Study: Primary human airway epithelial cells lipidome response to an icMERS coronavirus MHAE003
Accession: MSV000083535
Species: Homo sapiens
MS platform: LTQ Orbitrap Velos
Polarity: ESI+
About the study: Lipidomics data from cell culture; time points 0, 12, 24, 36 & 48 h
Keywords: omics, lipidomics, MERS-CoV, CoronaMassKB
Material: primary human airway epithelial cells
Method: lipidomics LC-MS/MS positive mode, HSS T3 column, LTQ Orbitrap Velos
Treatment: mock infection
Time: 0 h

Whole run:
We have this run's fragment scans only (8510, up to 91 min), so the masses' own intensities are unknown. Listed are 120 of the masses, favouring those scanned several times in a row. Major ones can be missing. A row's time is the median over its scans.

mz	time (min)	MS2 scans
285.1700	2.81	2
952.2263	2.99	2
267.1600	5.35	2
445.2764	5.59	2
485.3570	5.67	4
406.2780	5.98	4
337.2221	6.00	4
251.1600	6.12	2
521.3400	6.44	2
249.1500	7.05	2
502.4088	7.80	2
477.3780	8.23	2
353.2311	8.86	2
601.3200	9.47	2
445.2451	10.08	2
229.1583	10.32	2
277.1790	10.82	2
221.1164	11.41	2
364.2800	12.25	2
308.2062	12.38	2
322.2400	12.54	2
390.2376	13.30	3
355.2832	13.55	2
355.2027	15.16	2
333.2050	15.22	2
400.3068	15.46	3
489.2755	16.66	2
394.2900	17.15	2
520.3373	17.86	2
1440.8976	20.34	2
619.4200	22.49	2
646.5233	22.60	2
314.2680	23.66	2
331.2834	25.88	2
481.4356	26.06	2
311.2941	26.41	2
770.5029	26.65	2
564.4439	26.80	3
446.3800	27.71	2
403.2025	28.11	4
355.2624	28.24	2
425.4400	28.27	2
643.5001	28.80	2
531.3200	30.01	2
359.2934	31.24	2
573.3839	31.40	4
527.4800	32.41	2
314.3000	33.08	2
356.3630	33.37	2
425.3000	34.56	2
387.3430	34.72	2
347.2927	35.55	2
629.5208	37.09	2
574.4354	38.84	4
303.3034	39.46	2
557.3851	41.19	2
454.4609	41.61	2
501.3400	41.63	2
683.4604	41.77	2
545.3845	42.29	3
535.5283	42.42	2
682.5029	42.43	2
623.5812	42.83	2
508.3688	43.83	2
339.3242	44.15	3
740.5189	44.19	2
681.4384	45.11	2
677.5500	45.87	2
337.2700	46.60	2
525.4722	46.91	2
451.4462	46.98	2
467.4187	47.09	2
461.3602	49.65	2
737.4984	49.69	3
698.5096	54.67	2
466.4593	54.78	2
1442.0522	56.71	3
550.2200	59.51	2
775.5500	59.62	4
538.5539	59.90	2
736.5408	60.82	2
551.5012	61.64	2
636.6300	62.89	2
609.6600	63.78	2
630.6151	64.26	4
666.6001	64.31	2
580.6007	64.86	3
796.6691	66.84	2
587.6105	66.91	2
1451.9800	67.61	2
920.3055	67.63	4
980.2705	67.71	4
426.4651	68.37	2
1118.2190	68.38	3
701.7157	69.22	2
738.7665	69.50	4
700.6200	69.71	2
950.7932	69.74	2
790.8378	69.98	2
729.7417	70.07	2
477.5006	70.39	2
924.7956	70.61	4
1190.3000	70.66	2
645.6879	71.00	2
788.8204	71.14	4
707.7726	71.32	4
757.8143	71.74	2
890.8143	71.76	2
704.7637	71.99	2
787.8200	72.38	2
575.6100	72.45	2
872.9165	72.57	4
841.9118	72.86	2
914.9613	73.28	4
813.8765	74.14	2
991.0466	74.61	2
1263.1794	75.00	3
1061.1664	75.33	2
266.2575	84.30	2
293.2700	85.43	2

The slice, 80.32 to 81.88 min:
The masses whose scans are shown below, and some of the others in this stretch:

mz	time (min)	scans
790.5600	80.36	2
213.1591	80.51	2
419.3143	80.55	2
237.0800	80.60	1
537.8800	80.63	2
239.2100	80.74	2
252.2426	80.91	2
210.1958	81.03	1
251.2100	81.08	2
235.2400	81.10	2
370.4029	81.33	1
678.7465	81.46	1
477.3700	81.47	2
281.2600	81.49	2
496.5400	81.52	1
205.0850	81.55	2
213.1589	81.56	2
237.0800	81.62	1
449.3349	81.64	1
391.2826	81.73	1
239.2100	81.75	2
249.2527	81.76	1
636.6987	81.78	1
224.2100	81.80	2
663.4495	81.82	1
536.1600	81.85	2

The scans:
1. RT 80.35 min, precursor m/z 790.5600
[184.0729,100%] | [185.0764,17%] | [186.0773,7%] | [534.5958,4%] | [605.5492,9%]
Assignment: Likely formula C42H80NO10P ([M+H]+, ion C42H81NO10P+). Confidence 0.90. Class: Glycerophospholipids.
Peaks: 605.5492 C39H73O4+; 534.5958 C37H76N+; 184.0729 C5H15NO4P+

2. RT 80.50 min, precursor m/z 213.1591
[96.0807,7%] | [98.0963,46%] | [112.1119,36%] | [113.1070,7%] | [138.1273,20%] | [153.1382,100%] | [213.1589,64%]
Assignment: Likely formula C11H20N2O2 ([M+H]+, ion C11H21N2O2+). Confidence 0.90.
Peaks: 213.1589 C11H21N2O2+ precursor; 153.1382 C9H17N2+ (loss of C2H4O2); 138.1273 C9H16N+ (loss of C2H5NO2); 113.1070 C6H13N2+; 112.1119 C7H14N+; 98.0963 C6H12N+; 96.0807 C6H10N+

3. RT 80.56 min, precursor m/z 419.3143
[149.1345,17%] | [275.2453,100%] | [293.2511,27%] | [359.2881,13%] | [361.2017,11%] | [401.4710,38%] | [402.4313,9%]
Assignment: Best ion formula, uncertain: C26H43O4+. Some main peaks are unassigned, so the spectrum may be mixed.

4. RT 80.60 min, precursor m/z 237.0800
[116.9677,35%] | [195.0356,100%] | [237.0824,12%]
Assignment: Likely inorganic or metal-containing ion. Confidence 0.93.

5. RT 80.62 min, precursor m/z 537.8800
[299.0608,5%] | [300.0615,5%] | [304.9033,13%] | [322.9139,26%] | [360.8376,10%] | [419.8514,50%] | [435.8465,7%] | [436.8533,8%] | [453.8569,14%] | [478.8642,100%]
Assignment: Likely inorganic or metal-containing ion. Confidence 0.80.

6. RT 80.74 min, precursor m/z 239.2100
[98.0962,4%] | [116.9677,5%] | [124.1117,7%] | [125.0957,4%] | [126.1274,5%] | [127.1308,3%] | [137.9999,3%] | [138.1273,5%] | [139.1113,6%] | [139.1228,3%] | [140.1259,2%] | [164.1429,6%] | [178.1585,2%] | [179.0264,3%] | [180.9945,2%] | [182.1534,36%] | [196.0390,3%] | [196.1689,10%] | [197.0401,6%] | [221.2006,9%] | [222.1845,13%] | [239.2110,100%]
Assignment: The ion is C14H27N2O+. Confidence 0.95.
Peaks: 239.2110 C14H27N2O+ precursor; 222.1845 C14H24NO+ (loss of NH3); 221.2006 C14H25N2+ (loss of H2O); 196.1689 C12H22NO+ (loss of C2H5N); 182.1534 C11H20NO+ (loss of C3H7N); 178.1585 C12H20N+ (loss of C2H7NO); 164.1429 C11H18N+ (loss of C3H9NO); 139.1228 C8H15N2+; 139.1113 C9H15O+; 138.1273 C9H16N+; 126.1274 C8H16N+; 125.0957 C8H13O+; 124.1117 C8H14N+; 98.0962 C6H12N+

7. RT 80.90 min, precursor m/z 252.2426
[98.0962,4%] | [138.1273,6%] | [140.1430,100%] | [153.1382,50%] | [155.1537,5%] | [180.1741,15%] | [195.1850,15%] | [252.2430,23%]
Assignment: Likely formula C15H29N3 ([M+H]+, ion C15H30N3+). Confidence 0.98.
Peaks: 252.2430 C15H30N3+ precursor; 195.1850 C12H23N2+ (loss of C3H7N); 180.1741 C12H22N+ (loss of C3H8N2); 155.1537 C9H19N2+ (loss of C6H11N); 153.1382 C9H17N2+ (loss of C6H13N); 140.1430 C9H18N+; 138.1273 C9H16N+; 98.0962 C6H12N+

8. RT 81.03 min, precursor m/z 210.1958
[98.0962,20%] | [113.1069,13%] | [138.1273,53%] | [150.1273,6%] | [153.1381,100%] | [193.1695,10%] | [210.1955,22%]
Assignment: Likely formula C12H23N3 ([M+H]+, ion C12H24N3+). Confidence 0.85.
Peaks: 210.1955 C12H24N3+ precursor; 193.1695 C12H21N2+ (loss of NH3); 153.1381 C9H17N2+ (loss of C3H7N); 150.1273 C10H16N+ (loss of C2H8N2); 138.1273 C9H16N+ (loss of C3H8N2); 113.1069 C6H13N2+ (loss of C6H11N); 98.0962 C6H12N+

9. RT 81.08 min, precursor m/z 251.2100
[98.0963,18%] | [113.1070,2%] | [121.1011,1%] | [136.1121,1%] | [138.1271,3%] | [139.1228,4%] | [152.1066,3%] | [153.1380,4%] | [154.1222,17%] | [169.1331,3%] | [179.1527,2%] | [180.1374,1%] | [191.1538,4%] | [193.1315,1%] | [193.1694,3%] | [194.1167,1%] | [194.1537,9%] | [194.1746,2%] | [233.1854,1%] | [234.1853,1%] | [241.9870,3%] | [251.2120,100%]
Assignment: Formula C15H26N2O ([M+H]+), rings plus double bonds: 4. No structure assigned.
Peaks: 251.2120 C15H27N2O+ precursor; 234.1853 C15H24NO+ (loss of NH3); 194.1537 C12H20NO+ (loss of C3H7N); 193.1694 C12H21N2+ (loss of C3H6O); 191.1538 C12H19N2+ (loss of C3H8O); 180.1374 C11H18NO+ (loss of C4H9N); 179.1527 C11H19N2+ (loss of C4H8O); 169.1331 C9H17N2O+ (loss of C6H10); 154.1222 C9H16NO+ (loss of C6H11N); 153.1380 C9H17N2+ (loss of C6H10O); 152.1066 C9H14NO+ (loss of C6H13N); 139.1228 C8H15N2+; 138.1271 C9H16N+; 136.1121 C9H14N+; 121.1011 C9H13+; 113.1070 C6H13N2+; 98.0963 C6H12N+

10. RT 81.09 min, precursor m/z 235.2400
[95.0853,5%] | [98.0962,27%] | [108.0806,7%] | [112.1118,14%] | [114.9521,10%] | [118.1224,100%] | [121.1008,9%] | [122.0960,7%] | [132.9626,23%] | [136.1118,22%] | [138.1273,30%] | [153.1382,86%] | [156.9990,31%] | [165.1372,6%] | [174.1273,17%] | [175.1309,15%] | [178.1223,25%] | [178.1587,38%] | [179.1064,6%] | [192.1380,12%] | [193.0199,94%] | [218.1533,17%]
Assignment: The ion at 118.1224 would be the monomer if this is a proton-bound dimer. Low-mass fragments fit 121.1008 C9H13+, 95.0853 C7H11+.

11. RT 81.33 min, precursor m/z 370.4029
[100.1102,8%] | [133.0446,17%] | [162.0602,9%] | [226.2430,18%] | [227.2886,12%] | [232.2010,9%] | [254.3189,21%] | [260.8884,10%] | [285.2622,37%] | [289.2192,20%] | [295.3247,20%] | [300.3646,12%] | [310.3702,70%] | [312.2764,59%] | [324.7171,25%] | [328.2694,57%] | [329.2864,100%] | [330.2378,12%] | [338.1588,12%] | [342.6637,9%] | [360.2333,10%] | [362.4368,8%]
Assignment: Best ion formula, uncertain: C24H52NO+. This scan alone may not settle the call.

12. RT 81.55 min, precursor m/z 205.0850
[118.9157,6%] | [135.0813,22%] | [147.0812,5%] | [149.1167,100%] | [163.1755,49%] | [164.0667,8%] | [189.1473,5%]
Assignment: Low-mass fragments fit 135.0813 C9H11O+.

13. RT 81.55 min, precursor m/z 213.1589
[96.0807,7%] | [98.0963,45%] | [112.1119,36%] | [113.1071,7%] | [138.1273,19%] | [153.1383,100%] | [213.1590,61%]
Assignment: Likely formula C11H20N2O2 ([M+H]+, ion C11H21N2O2+). Confidence 0.90.
Peaks: 213.1590 C11H21N2O2+ precursor; 153.1383 C9H17N2+ (loss of C2H4O2); 138.1273 C9H16N+ (loss of C2H5NO2); 113.1071 C6H13N2+; 112.1119 C7H14N+; 98.0963 C6H12N+; 96.0807 C6H10N+

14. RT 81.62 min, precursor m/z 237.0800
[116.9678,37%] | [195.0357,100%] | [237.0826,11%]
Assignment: Likely inorganic or metal-containing ion. Confidence 0.93.

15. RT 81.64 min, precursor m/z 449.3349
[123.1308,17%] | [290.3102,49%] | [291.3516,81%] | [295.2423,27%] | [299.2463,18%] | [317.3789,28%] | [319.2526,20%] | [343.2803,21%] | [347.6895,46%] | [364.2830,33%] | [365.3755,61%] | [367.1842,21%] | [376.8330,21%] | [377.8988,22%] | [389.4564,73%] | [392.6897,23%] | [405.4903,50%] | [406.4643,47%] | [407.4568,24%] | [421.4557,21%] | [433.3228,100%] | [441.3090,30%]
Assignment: Best ion formula, uncertain: C26H45N2O4+. This scan alone may not settle the call. Some main peaks are unassigned, so the spectrum may be mixed.

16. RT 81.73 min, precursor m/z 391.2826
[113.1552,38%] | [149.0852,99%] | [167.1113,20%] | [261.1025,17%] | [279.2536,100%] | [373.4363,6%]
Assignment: Best ion formula, uncertain: C24H39O4+. This scan alone may not settle the call. Some main peaks are unassigned, so the spectrum may be mixed.

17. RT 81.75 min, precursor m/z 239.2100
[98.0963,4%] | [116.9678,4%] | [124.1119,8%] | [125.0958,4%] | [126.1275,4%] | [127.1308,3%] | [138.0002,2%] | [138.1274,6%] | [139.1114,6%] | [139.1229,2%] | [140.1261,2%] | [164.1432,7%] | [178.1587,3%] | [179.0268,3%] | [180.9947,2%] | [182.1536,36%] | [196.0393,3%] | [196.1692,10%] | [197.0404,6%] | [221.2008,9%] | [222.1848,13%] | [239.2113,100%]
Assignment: The ion is C14H27N2O+. Confidence 0.95.
Peaks: 239.2113 C14H27N2O+ precursor; 222.1848 C14H24NO+ (loss of NH3); 221.2008 C14H25N2+ (loss of H2O); 196.1692 C12H22NO+ (loss of C2H5N); 182.1536 C11H20NO+ (loss of C3H7N); 178.1587 C12H20N+ (loss of C2H7NO); 164.1432 C11H18N+ (loss of C3H9NO); 139.1229 C8H15N2+; 139.1114 C9H15O+; 138.1274 C9H16N+; 126.1275 C8H16N+; 125.0958 C8H13O+; 124.1119 C8H14N+; 98.0963 C6H12N+

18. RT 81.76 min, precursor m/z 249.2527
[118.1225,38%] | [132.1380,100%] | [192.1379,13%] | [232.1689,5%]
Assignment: Low-mass fragments fit 132.1380 C7H18NO+, 118.1225 C6H16NO+.

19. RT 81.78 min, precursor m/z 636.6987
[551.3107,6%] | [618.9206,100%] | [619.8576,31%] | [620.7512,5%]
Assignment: Best ion formula, uncertain: C43H90NO+.

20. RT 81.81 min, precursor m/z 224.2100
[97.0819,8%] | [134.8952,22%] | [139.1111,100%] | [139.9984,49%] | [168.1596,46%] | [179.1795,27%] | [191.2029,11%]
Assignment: The ion is C13H26N3+. This scan alone may not settle the call. Some main peaks are unassigned, so the spectrum may be mixed.

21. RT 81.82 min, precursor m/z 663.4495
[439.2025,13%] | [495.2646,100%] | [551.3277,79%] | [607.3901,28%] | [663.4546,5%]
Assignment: [M+H]+ of C42H63O4P, probably Tris(2,4-di-tert-butylphenyl)phosphate, CC(C)(C)c1ccc(OP(=O)(Oc2ccc(C(C)(C)C)cc2C(C)(C)C)Oc2ccc(C(C)(C)C)cc2C(C)(C)C)c(C(C)(C)C)c1. Confidence 0.80. Class: Organic phosphoric acids and derivatives.
Peaks: 663.4546 C42H64O4P+ precursor; 607.3901 C38H56O4P+ (loss of C4H8); 551.3277 C34H48O4P+; 495.2646 C30H40O4P+; 439.2025 C26H32O4P+
Structure candidates for C42H63O4P [M+H]+, most likely first: Tris(2,4-di-tert-butylphenyl)phosphate, CC(C)(C)c1ccc(OP(=O)(Oc2ccc(C(C)(C)C)cc2C(C)(C)C)Oc2ccc(C(C)(C)C)cc2C(C)(C)C)c(C(C)(C)C)c1 0.80; tris(3,5-ditert-butylphenyl) phosphate, CC(C)(C)c1cc(OP(=O)(Oc2cc(C(C)(C)C)cc(C(C)(C)C)c2)Oc2cc(C(C)(C)C)cc(C(C)(C)C)c2)cc(C(C)(C)C)c1 0.04; none of these 0.16

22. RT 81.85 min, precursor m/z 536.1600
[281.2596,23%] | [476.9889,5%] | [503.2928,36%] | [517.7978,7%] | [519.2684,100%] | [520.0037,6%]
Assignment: Likely siloxane background ion. This scan alone may not settle the call. Confidence 0.93.

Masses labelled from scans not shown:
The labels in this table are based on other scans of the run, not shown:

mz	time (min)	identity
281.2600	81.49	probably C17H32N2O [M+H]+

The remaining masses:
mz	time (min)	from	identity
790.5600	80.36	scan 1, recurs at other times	probably C42H80NO10P [M+H]+ (perhaps background, or a peak's tail)
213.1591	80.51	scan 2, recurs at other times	probably C11H20N2O2 [M+H]+ (perhaps background, or a peak's tail)
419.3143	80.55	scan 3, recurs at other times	tentatively C26H43O4+ (the spectrum may be mixed) (perhaps background, or a peak's tail)
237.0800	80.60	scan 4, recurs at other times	probably an inorganic or metal-containing ion (perhaps background, or a peak's tail)
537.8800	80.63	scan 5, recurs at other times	probably an inorganic or metal-containing ion (perhaps background, or a peak's tail)
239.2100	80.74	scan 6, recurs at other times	C14H27N2O+ (perhaps background, or a peak's tail)
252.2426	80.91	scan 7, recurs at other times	probably C15H29N3 [M+H]+ (perhaps background, or a peak's tail)
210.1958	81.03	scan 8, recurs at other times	probably C12H23N3 [M+H]+ (perhaps background, or a peak's tail)
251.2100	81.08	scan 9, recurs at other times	probably C15H26N2O [M+H]+ (perhaps background, or a peak's tail)
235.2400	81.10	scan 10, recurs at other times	unlabelled (perhaps background, or a peak's tail)
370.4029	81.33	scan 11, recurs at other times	tentatively C24H52NO+ (perhaps background, or a peak's tail)
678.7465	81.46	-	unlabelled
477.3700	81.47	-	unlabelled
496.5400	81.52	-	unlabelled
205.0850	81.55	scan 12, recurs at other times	unlabelled (perhaps background, or a peak's tail)
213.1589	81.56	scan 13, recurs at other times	probably C11H20N2O2 [M+H]+ (perhaps background, or a peak's tail)
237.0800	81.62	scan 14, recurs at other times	probably an inorganic or metal-containing ion (perhaps background, or a peak's tail)
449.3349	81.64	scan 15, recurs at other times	tentatively C26H45N2O4+ (the spectrum may be mixed) (perhaps background, or a peak's tail)
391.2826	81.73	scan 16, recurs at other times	tentatively C24H39O4+ (the spectrum may be mixed) (perhaps background, or a peak's tail)
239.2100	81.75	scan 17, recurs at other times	C14H27N2O+ (perhaps background, or a peak's tail)
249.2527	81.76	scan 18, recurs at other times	unlabelled (perhaps background, or a peak's tail)
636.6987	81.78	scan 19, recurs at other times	tentatively C43H90NO+ (perhaps background, or a peak's tail)
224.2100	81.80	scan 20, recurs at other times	probably C13H26N3+ (the spectrum may be mixed) (perhaps background, or a peak's tail)
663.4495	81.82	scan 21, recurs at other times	likely Tris(2,4-di-tert-butylphenyl)phosphate, C42H63O4P [M+H]+, usually a lab contaminant (perhaps background, or a peak's tail)
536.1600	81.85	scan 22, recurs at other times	probably a siloxane background ion (perhaps background, or a peak's tail)